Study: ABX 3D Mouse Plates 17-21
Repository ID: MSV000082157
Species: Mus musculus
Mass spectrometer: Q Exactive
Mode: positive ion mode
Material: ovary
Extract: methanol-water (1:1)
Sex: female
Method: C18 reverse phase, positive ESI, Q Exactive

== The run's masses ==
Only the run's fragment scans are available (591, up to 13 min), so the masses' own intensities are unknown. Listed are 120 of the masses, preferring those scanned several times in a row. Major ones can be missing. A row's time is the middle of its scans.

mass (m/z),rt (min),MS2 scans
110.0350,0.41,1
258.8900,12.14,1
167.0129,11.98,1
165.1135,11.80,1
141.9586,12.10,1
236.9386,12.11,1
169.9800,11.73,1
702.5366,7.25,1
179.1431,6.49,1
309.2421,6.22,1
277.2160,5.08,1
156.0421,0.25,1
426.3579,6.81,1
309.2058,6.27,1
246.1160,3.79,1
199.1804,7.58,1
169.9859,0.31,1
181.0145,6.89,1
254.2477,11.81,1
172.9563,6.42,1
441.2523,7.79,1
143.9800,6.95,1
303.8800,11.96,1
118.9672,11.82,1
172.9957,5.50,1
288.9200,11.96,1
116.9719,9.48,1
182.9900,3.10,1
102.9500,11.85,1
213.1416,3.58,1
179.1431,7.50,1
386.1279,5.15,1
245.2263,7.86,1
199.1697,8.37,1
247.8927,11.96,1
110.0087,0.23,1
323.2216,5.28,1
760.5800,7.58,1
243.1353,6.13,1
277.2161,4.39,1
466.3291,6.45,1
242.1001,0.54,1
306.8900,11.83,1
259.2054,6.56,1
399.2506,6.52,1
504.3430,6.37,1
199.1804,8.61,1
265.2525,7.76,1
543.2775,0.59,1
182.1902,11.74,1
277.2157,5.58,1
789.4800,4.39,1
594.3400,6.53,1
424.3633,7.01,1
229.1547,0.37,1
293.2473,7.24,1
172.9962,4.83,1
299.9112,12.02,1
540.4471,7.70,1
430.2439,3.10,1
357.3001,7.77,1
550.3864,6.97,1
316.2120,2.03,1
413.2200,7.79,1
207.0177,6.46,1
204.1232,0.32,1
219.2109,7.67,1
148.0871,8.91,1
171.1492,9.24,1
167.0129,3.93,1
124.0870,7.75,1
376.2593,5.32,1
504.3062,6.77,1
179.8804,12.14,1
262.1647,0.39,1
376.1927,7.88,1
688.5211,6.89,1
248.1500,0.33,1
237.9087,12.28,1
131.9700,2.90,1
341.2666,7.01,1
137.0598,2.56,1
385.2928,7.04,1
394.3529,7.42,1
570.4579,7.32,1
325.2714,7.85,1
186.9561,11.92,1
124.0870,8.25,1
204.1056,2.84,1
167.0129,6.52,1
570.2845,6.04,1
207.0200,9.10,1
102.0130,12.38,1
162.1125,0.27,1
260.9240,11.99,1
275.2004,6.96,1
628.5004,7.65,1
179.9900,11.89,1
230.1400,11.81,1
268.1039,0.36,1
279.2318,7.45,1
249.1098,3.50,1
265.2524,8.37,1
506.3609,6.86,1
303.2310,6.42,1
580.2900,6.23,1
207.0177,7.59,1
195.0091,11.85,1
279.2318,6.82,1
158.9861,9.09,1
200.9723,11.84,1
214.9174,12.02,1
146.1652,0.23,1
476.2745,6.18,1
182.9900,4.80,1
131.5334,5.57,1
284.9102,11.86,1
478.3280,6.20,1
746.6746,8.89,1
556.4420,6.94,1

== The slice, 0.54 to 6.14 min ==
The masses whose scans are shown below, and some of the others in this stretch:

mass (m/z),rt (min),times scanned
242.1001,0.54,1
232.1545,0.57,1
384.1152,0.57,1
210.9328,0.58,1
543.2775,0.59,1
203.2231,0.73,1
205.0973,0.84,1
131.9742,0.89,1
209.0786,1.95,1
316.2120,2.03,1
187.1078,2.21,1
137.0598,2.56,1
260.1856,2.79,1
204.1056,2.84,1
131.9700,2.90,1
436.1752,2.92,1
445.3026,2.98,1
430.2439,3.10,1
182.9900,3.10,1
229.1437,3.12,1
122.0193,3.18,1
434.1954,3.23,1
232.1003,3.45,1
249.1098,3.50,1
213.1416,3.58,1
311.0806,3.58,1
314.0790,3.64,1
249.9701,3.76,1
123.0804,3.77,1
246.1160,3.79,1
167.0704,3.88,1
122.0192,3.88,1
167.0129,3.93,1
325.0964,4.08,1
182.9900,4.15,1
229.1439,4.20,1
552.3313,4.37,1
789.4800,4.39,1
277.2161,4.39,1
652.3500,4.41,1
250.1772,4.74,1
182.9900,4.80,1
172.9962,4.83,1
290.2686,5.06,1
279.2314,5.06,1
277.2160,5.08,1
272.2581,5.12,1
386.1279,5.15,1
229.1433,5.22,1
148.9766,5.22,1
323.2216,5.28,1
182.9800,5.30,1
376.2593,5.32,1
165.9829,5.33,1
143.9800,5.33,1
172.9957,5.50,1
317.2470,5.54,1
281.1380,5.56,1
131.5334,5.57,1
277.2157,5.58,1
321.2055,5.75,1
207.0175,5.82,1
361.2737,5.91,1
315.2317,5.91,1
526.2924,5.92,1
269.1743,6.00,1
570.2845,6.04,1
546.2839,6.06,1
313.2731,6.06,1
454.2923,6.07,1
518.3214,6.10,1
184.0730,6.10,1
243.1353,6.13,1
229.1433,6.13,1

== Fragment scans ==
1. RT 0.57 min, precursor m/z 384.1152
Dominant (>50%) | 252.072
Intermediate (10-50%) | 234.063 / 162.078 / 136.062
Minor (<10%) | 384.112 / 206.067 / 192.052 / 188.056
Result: Neutral formula C14H17N5O8 ([M+H]+); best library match S-N6-succinyladenosine, SMILES O=C(O)CC(Nc1ncnc2c1ncn2C1OC(CO)C(O)C1O)C(=O)O.
Peaks:
- 384.112 C14H18N5O8+ precursor
- 252.072 C9H10N5O4+ (*n1cnc2c(NC(CC(=O)O)C(=O)O)ncnc21)
- 234.063 C9H8N5O3+ (loss of C5H10O5)
- 206.067 C8H8N5O2+ (loss of C6H10O6)
- 192.052 C7H6N5O2+ (loss of C7H12O6)
- 162.078 C7H8N5+
- 136.062 C5H6N5+ protonated adenine

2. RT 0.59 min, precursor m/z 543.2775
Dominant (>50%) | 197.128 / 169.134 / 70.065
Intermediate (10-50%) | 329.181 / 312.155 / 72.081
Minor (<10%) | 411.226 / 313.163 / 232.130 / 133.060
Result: Likely formula C23H38N6O9 ([M+H]+, ion C23H39N6O9+). Likely class: Polypeptides.
Peaks:
- 312.155 C14H22N3O5+
- 197.128 C10H17N2O2+
- 169.134 C9H17N2O+
- 133.060 C4H9N2O3+
- 72.081 C4H10N+
- 70.065 C4H8N+
Ranked candidates for C23H38N6O9 [M+H]+:
- CC(C)C(N)C(=O)NC(CC(=O)O)C(=O)N1CCCC1C(=O)NC(C(=O)NC(CC(N)=O)C(=O)O)C(C)C (in silico): 0.20
- none of these: 0.80

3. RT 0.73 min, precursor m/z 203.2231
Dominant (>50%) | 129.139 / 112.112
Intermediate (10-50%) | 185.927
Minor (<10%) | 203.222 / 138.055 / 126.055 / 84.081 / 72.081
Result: Spermine, C10H26N4, [M+H]+, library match (level 2). SMILES NCCCNCCCCNCCCN.
Peaks:
- 203.222 C10H27N4+ precursor
- 129.139 C7H17N2+ (*CCCCNCCCN)
- 84.081 C5H10N+
- 72.081 C4H10N+ (loss of C6H17N3)

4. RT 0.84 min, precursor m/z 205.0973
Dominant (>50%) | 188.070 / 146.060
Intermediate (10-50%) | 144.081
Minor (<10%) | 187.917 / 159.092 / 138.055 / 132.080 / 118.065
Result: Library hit: Tryptophan; C11H12N2O2; [M+H]+; NC(Cc1c[nH]c2ccccc12)C(=O)O. Ambiguous: O=C(O)CNCc1c[nH]c2ccccc12 fits too.
Peaks:
- 188.070 C11H10NO2+ (loss of NH3)
- 159.092 C10H11N2+ (loss of CH2O2)
- 146.060 C9H8NO+ (loss of C2H5NO)
- 144.081 C10H10N+ (loss of CH3NO2)
- 132.080 C9H10N+ (loss of C2H3NO2)
- 118.065 C8H8N+ (loss of C3H5NO2)

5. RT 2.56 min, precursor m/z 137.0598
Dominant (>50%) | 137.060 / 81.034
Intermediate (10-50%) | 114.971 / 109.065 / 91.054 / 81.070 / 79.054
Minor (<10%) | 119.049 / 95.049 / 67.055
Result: Ion formula C8H9O2+; adduct and structure open.
Peaks:
- 137.060 C8H9O2+ precursor
- 119.049 C8H7O+ (loss of H2O)
- 109.065 C7H9O+ (loss of CO)
- 95.049 C6H7O+ (loss of C2H2O)
- 91.054 C7H7+ (loss of CH2O2)
- 81.070 C6H9+ (loss of C2O2)
- 81.034 C5H5O+ (loss of C3H4O)
- 79.054 C6H7+ (loss of C2H2O2)
- 67.055 C5H7+ (loss of C3H2O2)

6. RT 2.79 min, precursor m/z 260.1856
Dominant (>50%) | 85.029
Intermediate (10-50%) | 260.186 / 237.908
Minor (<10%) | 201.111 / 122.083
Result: Ion formula C13H26NO4+; adduct and structure open.
Peaks:
- 260.186 C13H26NO4+ precursor
- 201.111 C10H17O4+ (loss of C3H9N)
- 85.029 C4H5O2+ (loss of C9H21NO2)

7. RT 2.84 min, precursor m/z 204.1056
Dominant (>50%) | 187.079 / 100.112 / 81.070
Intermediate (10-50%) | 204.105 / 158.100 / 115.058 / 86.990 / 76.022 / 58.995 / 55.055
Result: Ion formula C9H18NO2S+; adduct and structure open. Likely class: Carboxylic acids and derivatives.
Peaks:
- 204.105 C9H18NO2S+ precursor
- 187.079 C9H15O2S+ (loss of NH3)
- 158.100 C8H16NS+ (loss of CH2O2)
- 115.058 C6H11S+ (loss of C3H7NO2)
- 100.112 C6H14N+ (loss of C3H4O2S)
- 86.990 C3H3OS+ (loss of C6H15NO)
- 81.070 C6H9+ (loss of C3H9NO2S)
- 76.022 C2H6NS+ (loss of C7H12O2)
- 58.995 C2H3S+ (loss of C7H15NO2)
- 55.055 C4H7+ (loss of C5H11NO2S)

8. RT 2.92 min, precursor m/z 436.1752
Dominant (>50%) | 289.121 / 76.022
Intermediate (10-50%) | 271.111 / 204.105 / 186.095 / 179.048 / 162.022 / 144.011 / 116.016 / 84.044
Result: Likely formula C17H29N3O8S ([M+H]+, ion C17H30N3O8S+). Likely class: Carboxylic acids and derivatives.
Peaks:
- 289.121 C12H21N2O4S+ (loss of C5H9NO4)
- 271.111 C12H19N2O3S+ (loss of C5H11NO5)
- 204.105 C9H18NO2S+
- 186.095 C9H16NOS+
- 162.022 C5H8NO3S+
- 144.011 C5H6NO2S+
- 116.016 C4H6NOS+
- 84.044 C4H6NO+
- 76.022 C2H6NS+

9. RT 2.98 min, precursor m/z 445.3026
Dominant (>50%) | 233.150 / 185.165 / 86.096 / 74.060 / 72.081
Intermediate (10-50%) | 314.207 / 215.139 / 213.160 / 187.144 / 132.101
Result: Likely formula C21H40N4O6 ([M+H]+, ion C21H41N4O6+).
Peaks:
- 314.207 C15H28N3O4+ (loss of C6H13NO2)
- 233.150 C10H21N2O4+
- 215.139 C10H19N2O3+
- 213.160 C11H21N2O2+
- 187.144 C9H19N2O2+
- 185.165 C10H21N2O+
- 132.101 C6H14NO2+
- 86.096 C5H12N+
- 74.060 C3H8NO+
- 72.081 C4H10N+

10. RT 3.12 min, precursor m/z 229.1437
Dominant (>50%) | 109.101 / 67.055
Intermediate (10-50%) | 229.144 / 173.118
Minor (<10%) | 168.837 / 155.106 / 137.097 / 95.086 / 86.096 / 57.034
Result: Likely formula C12H20O4 ([M+H]+, ion C12H21O4+).
Peaks:
- 229.144 C12H21O4+ precursor
- 173.118 C9H17O3+ (loss of C3H4O)
- 155.106 C9H15O2+ (loss of C3H6O2)
- 137.097 C9H13O+ (loss of C3H8O3)
- 109.101 C8H13+ (loss of C4H8O4)
- 95.086 C7H11+ (loss of C5H10O4)
- 67.055 C5H7+ (loss of C7H14O4)
- 57.034 C3H5O+ (loss of C9H16O3)

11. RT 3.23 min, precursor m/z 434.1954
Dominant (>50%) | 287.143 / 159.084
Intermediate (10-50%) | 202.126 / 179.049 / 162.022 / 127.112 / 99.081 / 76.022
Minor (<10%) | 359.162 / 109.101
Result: Likely formula C18H31N3O7S ([M+H]+, ion C18H32N3O7S+). Likely class: Carboxylic acids and derivatives.
Peaks:
- 359.162 C16H27N2O5S+ (loss of C2H5NO2)
- 287.143 C13H23N2O3S+ (loss of C5H9NO4)
- 202.126 C10H20NOS+
- 162.022 C5H8NO3S+
- 159.084 C8H15OS+
- 127.112 C8H15O+
- 109.101 C8H13+
- 99.081 C6H11O+
- 76.022 C2H6NS+
Ranked candidates for C18H31N3O7S [M+H]+:
- CCCCCC(=O)CCSCC(NC(=O)CCC(N)C(=O)O)C(=O)NCC(=O)O (in silico): 0.21
- none of these: 0.79

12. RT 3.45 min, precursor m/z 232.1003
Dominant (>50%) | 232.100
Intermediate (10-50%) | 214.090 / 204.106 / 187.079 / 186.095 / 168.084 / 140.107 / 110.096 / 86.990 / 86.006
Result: Best ion formula, uncertain: C10H18NO3S+.
Peaks:
- 232.100 C10H18NO3S+ precursor
- 214.090 C10H16NO2S+ (loss of H2O)
- 204.106 C9H18NO2S+ (loss of CO)
- 187.079 C9H15O2S+ (loss of CH3NO)
- 186.095 C9H16NOS+ (loss of CH2O2)
- 168.084 C9H14NS+ (loss of CH2O2 + H2O)
- 140.107 C8H14NO+ (loss of C2H4O2S)
- 110.096 C7H12N+ (loss of C3H6O3S)
- 86.990 C3H3OS+ (loss of C7H15NO2)
- 86.006 C3H4NS+ (loss of C7H14O3)
Ranked candidates for C10H17NO3S [M+H]+:
- CCCCCC(=O)C1NC(C(=O)O)CS1 (in silico): 0.17
- none of these: 0.83

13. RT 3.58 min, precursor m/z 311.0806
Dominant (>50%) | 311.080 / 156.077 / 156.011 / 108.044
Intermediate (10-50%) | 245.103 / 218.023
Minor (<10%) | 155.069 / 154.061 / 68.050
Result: Putatively Sulfadimethoxine (C12H14N4O4S, [M+H]+): COc1cc(NS(=O)(=O)c2ccc(N)cc2)nc(OC)n1 The spectrum does not separate it from Sulfadoxine (COc1ncnc(NS(=O)(=O)c2ccc(N)cc2)c1OC). (Benzene and substituted derivatives).
Peaks:
- 311.080 C12H15N4O4S+ precursor
- 245.103 C12H13N4O2+ (loss of H2O2S)
- 218.023 C6H8N3O4S+ (loss of C6H7N)
- 156.077 C6H10N3O2+ (loss of C6H5NO2S)
- 156.011 C6H6NO2S+ (loss of C6H9N3O2)
- 154.061 C6H8N3O2+ (loss of C6H7NO2S)
- 108.044 C6H6NO+

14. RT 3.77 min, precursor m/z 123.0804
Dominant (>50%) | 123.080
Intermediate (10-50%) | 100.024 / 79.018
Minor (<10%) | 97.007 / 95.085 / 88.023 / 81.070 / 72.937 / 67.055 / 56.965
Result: Likely formula C8H10O ([M+H]+, ion C8H11O+).
Peaks:
- 123.080 C8H11O+ precursor
- 95.085 C7H11+ (loss of CO)
- 81.070 C6H9+ (loss of C2H2O)
- 79.018 C5H3O+ (loss of C3H8)
- 67.055 C5H7+ (loss of C3H4O)

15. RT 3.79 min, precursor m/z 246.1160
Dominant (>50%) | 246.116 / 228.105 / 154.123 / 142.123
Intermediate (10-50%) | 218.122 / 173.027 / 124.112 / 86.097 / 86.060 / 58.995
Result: Ion formula C11H20NO3S+; adduct and structure open.
Peaks:
- 246.116 C11H20NO3S+ precursor
- 228.105 C11H18NO2S+ (loss of H2O)
- 218.122 C10H20NO2S+ (loss of CO)
- 173.027 C7H9O3S+ (loss of C4H11N)
- 154.123 C9H16NO+ (loss of C2H4O2S)
- 142.123 C8H16NO+ (loss of C3H4O2S)
- 124.112 C8H14N+ (loss of C3H6O3S)
- 86.097 C5H12N+ (loss of C6H8O3S)
- 86.060 C4H8NO+ (loss of C7H12O2S)
- 58.995 C2H3S+ (loss of C9H17NO3)

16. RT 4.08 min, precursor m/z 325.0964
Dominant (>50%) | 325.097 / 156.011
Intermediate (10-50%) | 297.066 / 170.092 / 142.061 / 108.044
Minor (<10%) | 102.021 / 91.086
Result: Likely formula C13H16N4O4S ([M+H]+, ion C13H17N4O4S+). Likely class: Benzene and substituted derivatives.
Peaks:
- 325.097 C13H17N4O4S+ precursor
- 170.092 C7H12N3O2+ (loss of C6H5NO2S)
- 156.011 C6H6NO2S+ (loss of C7H11N3O2)
- 142.061 C5H8N3O2+ (loss of C8H9NO2S)
- 108.044 C6H6NO+
Ranked candidates for C13H16N4O4S [M+H]+:
- CCOc1nc(NS(=O)(=O)c2ccc(N)cc2)cc(OC)n1 (in silico): 0.09
- CCOc1cc(NS(=O)(=O)c2ccc(N)cc2)nc(OC)n1 (in silico): 0.05
- CCOc1cc(OC)nc(NS(=O)(=O)c2ccc(N)cc2)n1 (in silico): 0.03
- none of these: 0.83

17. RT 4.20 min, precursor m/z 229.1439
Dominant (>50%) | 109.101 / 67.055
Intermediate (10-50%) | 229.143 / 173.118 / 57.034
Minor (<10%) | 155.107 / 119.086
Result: Likely formula C12H20O4 ([M+H]+, ion C12H21O4+).
Peaks:
- 229.143 C12H21O4+ precursor
- 173.118 C9H17O3+ (loss of C3H4O)
- 155.107 C9H15O2+ (loss of C3H6O2)
- 119.086 C9H11+
- 109.101 C8H13+ (loss of C4H8O4)
- 67.055 C5H7+ (loss of C7H14O4)
- 57.034 C3H5O+ (loss of C9H16O3)

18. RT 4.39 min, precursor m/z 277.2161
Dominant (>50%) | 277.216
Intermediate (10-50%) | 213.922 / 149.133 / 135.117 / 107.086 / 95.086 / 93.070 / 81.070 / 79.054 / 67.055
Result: Ion formula C18H29O2+; adduct and structure open.
Peaks:
- 277.216 C18H29O2+ precursor
- 149.133 C11H17+ (loss of C7H12O2)
- 135.117 C10H15+ (loss of C8H14O2)
- 107.086 C8H11+ (loss of C10H18O2)
- 95.086 C7H11+ (loss of C11H18O2)
- 93.070 C7H9+ (loss of C11H20O2)
- 81.070 C6H9+ (loss of C12H20O2)
- 79.054 C6H7+ (loss of C12H22O2)
- 67.055 C5H7+

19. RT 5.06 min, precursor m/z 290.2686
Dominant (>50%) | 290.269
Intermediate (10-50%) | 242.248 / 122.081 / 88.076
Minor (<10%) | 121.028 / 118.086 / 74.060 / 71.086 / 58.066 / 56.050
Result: Ion formula C16H36NO3+; adduct and structure open.
Peaks:
- 290.269 C16H36NO3+ precursor
- 242.248 C15H32NO+ (loss of CH4O2)
- 122.081 C4H12NO3+ (loss of C12H24)
- 118.086 C5H12NO2+ (loss of C11H24O)
- 88.076 C4H10NO+
- 74.060 C3H8NO+
- 71.086 C5H11+
- 58.066 C3H8N+
- 56.050 C3H6N+

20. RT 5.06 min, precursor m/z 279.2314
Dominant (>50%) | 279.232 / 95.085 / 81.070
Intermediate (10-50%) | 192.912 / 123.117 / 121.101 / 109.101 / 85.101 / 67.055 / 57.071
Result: Ion formula C18H31O2+; adduct and structure open. Likely class: Fatty Acyls.
Peaks:
- 279.232 C18H31O2+ precursor
- 123.117 C9H15+ (loss of C9H16O2)
- 121.101 C9H13+ (loss of C9H18O2)
- 109.101 C8H13+ (loss of C10H18O2)
- 95.085 C7H11+ (loss of C11H20O2)
- 85.101 C6H13+ (loss of C12H18O2)
- 81.070 C6H9+ (loss of C12H22O2)
- 67.055 C5H7+
- 57.071 C4H9+

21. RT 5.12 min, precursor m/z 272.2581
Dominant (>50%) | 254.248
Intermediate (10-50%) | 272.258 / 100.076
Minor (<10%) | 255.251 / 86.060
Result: Likely formula C16H33NO2 ([M+H]+, ion C16H34NO2+).
Peaks:
- 272.258 C16H34NO2+ precursor
- 254.248 C16H32NO+ (loss of H2O)
- 100.076 C5H10NO+ (loss of C11H24O)
- 86.060 C4H8NO+ (loss of C12H26O)
Ranked candidates for C16H33NO2 [M+H]+:
- CCCCCCCCCCCCN1CCOC(O)C1 (in silico): 0.11
- none of these: 0.89

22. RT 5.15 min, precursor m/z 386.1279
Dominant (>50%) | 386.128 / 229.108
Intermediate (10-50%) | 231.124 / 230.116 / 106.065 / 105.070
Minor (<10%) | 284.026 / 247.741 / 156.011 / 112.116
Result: Likely formula C18H19N5O3S ([M+H]+, ion C18H20N5O3S+).
Peaks:
- 386.128 C18H20N5O3S+ precursor
- 231.124 C12H15N4O+ (loss of C6H5NO2S)
- 230.116 C12H14N4O+•
- 229.108 C12H13N4O+ (loss of C6H7NO2S)
- 156.011 C6H6NO2S+
- 106.065 C7H8N+
- 105.070 C8H9+

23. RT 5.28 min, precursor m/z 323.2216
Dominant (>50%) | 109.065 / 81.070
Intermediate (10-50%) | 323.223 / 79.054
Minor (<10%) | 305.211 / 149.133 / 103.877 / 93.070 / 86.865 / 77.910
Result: Ion formula C19H31O4+; adduct and structure open.
Peaks:
- 323.223 C19H31O4+ precursor
- 305.211 C19H29O3+ (loss of H2O)
- 149.133 C11H17+ (loss of C8H14O4)
- 109.065 C7H9O+
- 93.070 C7H9+
- 81.070 C6H9+
- 79.054 C6H7+
Ranked candidates for C19H30O4 [M+H]+:
- CCC1=C(C=CC(O)CCCCCCCC(=O)OC)CCC1=O: 0.06
- CCC1C=CC(=O)C1C=CC(O)CCCCCCCC(=O)OC: 0.04
- none of these: 0.90

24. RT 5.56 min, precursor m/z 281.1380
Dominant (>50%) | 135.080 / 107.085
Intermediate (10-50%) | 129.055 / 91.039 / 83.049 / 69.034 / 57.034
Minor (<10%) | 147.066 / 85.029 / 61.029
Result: Ion formula C15H21O5+; adduct and structure open.
Peaks:
- 147.066 C6H11O4+ (loss of C9H10O)
- 135.080 C9H11O+ (loss of C6H10O4)
- 129.055 C6H9O3+ (loss of C9H12O2)
- 107.085 C8H11+ (loss of C7H10O5)
- 91.039 C3H7O3+ (loss of C12H14O2)
- 85.029 C4H5O2+ (loss of C11H16O3)
- 83.049 C5H7O+ (loss of C10H14O4)
- 69.034 C4H5O+
- 61.029 C2H5O2+
- 57.034 C3H5O+
Ranked candidates for C15H22O6 [M+H-H2O]+:
- Cc1ccc(C2OC(CO)C(O)C(C(O)CO)O2)cc1C: 0.27
- Cc1ccc(C2OCC(O)C(C(O)C(O)CO)O2)cc1C: 0.09
- Cc1ccc(C2OCC(O)C(C(O)C(O)CO)O2)c(C)c1: 0.07
- none of these: 0.57

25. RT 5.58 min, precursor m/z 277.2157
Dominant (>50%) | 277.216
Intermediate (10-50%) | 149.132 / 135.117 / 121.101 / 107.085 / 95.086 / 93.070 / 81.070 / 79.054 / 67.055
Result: Ion formula C18H29O2+; adduct and structure open.
Peaks:
- 277.216 C18H29O2+ precursor
- 149.132 C11H17+ (loss of C7H12O2)
- 135.117 C10H15+ (loss of C8H14O2)
- 121.101 C9H13+ (loss of C9H16O2)
- 107.085 C8H11+ (loss of C10H18O2)
- 95.086 C7H11+ (loss of C11H18O2)
- 93.070 C7H9+ (loss of C11H20O2)
- 81.070 C6H9+ (loss of C12H20O2)
- 79.054 C6H7+ (loss of C12H22O2)
- 67.055 C5H7+

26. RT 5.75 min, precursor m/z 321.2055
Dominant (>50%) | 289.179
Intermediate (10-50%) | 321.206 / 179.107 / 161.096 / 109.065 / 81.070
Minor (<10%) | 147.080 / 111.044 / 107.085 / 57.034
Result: Ion formula C19H29O4+; adduct and structure open.
Peaks:
- 321.206 C19H29O4+ precursor
- 289.179 C18H25O3+ (loss of CH4O)
- 179.107 C11H15O2+ (loss of C8H14O2)
- 161.096 C11H13O+ (loss of C8H16O3)
- 147.080 C10H11O+ (loss of C9H18O3)
- 111.044 C6H7O2+
- 109.065 C7H9O+
- 107.085 C8H11+
- 81.070 C6H9+
- 57.034 C3H5O+

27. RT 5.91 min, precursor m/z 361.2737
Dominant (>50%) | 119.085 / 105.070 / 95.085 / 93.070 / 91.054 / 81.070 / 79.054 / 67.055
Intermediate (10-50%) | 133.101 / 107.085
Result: Ion formula C23H37O3+; adduct and structure open.
Peaks:
- 133.101 C10H13+
- 119.085 C9H11+
- 107.085 C8H11+
- 105.070 C8H9+
- 95.085 C7H11+
- 93.070 C7H9+
- 91.054 C7H7+
- 81.070 C6H9+
- 79.054 C6H7+
- 67.055 C5H7+

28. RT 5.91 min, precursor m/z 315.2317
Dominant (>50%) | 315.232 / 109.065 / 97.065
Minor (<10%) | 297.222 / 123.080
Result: Level 2: progesterone | C21H30O2 | [M+H]+ | CC(=O)C1CCC2C3CCC4=CC(=O)CCC4(C)C3CCC12C Alternative with the same formula: CC(=O)C1CCC2C3CC=C4CC(=O)CCC4(C)C3CCC12C. Belongs to Steroids and steroid derivatives.
Peaks:
- 315.232 C21H31O2+ precursor
- 297.222 C21H29O+ (loss of H2O)
- 123.080 C8H11O+ (loss of C13H20O)
- 109.065 C7H9O+
- 97.065 C6H9O+

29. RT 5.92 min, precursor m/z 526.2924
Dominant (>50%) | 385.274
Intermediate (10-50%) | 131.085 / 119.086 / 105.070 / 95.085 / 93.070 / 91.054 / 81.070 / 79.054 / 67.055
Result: Level 3: LPE 22:6 | C27H44NO7P | [M+H]+.
Peaks:
- 385.274 C25H37O3+ (loss of C2H8NO4P)
- 131.085 C10H11+
- 119.086 C9H11+
- 105.070 C8H9+
- 95.085 C7H11+
- 93.070 C7H9+
- 91.054 C7H7+
- 81.070 C6H9+
- 79.054 C6H7+
- 67.055 C5H7+

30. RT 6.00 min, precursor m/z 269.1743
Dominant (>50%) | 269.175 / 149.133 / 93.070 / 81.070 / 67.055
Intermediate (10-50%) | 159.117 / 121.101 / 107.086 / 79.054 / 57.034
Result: Ion formula C15H25O4+; adduct and structure open.
Peaks:
- 269.175 C15H25O4+ precursor
- 159.117 C12H15+
- 149.133 C11H17+ (loss of C4H8O4)
- 121.101 C9H13+ (loss of C6H12O4)
- 107.086 C8H11+ (loss of C7H14O4)
- 93.070 C7H9+ (loss of C8H16O4)
- 81.070 C6H9+ (loss of C9H16O4)
- 79.054 C6H7+ (loss of C9H18O4)
- 67.055 C5H7+
- 57.034 C3H5O+

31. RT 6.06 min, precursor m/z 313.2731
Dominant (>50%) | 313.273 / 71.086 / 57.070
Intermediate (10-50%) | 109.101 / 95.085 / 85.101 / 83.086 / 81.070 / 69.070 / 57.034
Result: Ion formula C19H37O3+; adduct and structure open. Likely class: Glycerolipids. May be an in-source fragment.
Peaks:
- 313.273 C19H37O3+ precursor
- 109.101 C8H13+
- 95.085 C7H11+
- 85.101 C6H13+
- 83.086 C6H11+
- 81.070 C6H9+
- 71.086 C5H11+
- 69.070 C5H9+
- 57.070 C4H9+
- 57.034 C3H5O+

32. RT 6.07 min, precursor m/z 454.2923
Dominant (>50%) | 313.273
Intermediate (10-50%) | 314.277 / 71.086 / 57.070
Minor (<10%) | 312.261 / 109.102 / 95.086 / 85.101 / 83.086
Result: Level 3: LPE 16:0 | C21H44NO7P | [M+H]+.
Peaks:
- 313.273 C19H37O3+ (loss of C2H8NO4P)
- 109.102 C8H13+
- 95.086 C7H11+
- 85.101 C6H13+
- 83.086 C6H11+
- 71.086 C5H11+
- 57.070 C4H9+

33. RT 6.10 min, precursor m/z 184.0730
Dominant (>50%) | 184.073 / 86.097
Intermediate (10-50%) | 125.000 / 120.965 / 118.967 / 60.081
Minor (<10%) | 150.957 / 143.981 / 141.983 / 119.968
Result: Phosphocholine, C[N+](C)(C)CCOP(=O)([O-])O; C5H15NO4P, [M]+. No standard was run. Likely class: Organonitrogen compounds.
Peaks:
- 184.073 C5H15NO4P+ precursor
- 125.000 C2H6O4P+ (loss of C3H9N)
- 86.097 C5H12N+ (loss of H3PO4)
- 60.081 C3H10N+ protonated trimethylamine
Ranked candidates for C5H14NO4P [M]+:
- Phosphocholine, C[N+](C)(C)CCOP(=O)([O-])O: 0.95
- none of these: 0.05

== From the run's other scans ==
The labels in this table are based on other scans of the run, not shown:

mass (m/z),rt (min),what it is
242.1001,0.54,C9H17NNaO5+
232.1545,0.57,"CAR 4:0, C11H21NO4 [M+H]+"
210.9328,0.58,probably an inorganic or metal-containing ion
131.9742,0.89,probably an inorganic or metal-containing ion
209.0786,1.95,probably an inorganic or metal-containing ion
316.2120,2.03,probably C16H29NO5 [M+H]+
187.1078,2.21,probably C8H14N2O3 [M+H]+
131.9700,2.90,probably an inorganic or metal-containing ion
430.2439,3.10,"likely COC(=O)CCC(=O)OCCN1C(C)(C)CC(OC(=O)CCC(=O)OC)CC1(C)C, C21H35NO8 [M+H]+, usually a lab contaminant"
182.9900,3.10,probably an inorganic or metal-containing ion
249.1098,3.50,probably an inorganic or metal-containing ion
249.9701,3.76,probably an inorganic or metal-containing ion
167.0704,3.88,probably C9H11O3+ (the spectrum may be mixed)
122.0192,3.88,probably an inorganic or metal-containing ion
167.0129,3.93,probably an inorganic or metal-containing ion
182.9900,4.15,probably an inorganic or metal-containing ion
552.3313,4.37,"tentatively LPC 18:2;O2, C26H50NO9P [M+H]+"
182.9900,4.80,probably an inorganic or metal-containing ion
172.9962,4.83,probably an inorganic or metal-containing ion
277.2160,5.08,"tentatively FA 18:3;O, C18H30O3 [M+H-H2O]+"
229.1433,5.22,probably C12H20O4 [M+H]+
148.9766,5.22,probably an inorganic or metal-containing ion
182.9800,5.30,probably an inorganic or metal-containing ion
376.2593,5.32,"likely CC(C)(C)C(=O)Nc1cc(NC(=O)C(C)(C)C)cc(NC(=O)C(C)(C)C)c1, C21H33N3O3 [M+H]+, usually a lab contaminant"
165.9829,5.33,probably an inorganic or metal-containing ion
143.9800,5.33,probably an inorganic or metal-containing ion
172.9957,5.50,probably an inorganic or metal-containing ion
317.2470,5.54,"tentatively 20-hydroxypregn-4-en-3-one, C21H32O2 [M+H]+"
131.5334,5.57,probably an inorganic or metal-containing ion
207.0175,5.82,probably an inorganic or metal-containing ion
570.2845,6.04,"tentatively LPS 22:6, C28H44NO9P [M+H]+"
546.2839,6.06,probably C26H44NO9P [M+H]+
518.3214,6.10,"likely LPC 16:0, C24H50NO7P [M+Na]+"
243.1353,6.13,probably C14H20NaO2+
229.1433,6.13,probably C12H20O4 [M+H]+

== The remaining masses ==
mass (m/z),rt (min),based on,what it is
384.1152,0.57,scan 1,"putatively S-N6-succinyladenosine, C14H17N5O8 [M+H]+"
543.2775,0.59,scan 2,probably C23H38N6O9 [M+H]+
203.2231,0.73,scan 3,"putatively Spermine, C10H26N4 [M+H]+"
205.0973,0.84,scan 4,"putatively Tryptophan or an isomer, C11H12N2O2 [M+H]+"
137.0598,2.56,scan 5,C8H9O2+
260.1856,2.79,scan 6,C13H26NO4+
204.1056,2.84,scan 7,C9H18NO2S+
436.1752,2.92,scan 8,probably C17H29N3O8S [M+H]+
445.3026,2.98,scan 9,probably C21H40N4O6 [M+H]+
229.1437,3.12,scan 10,probably C12H20O4 [M+H]+
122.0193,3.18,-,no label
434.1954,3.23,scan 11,probably C18H31N3O7S [M+H]+
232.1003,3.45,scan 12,tentatively C10H18NO3S+
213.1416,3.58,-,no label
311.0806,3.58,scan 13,"putatively Sulfadimethoxine or an isomer, C12H14N4O4S [M+H]+, often an added standard"
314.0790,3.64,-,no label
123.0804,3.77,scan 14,probably C8H10O [M+H]+
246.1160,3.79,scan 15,C11H20NO3S+
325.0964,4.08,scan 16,probably C13H16N4O4S [M+H]+
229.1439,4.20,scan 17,probably C12H20O4 [M+H]+
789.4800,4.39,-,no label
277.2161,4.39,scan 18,C18H29O2+
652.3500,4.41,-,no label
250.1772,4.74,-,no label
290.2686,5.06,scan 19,C16H36NO3+
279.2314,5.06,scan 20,C18H31O2+
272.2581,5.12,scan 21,probably C16H33NO2 [M+H]+
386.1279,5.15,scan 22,probably C18H19N5O3S [M+H]+
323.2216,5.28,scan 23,C19H31O4+
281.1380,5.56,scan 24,C15H21O5+
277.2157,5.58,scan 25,C18H29O2+
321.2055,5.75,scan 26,C19H29O4+
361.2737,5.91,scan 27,C23H37O3+
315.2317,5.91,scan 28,"putatively progesterone or an isomer, C21H30O2 [M+H]+"
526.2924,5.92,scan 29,"LPE 22:6, C27H44NO7P [M+H]+"
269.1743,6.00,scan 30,C15H25O4+
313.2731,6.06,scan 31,C19H37O3+
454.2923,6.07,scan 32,"LPE 16:0, C21H44NO7P [M+H]+"
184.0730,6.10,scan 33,"Phosphocholine, C5H15NO4P [M]+"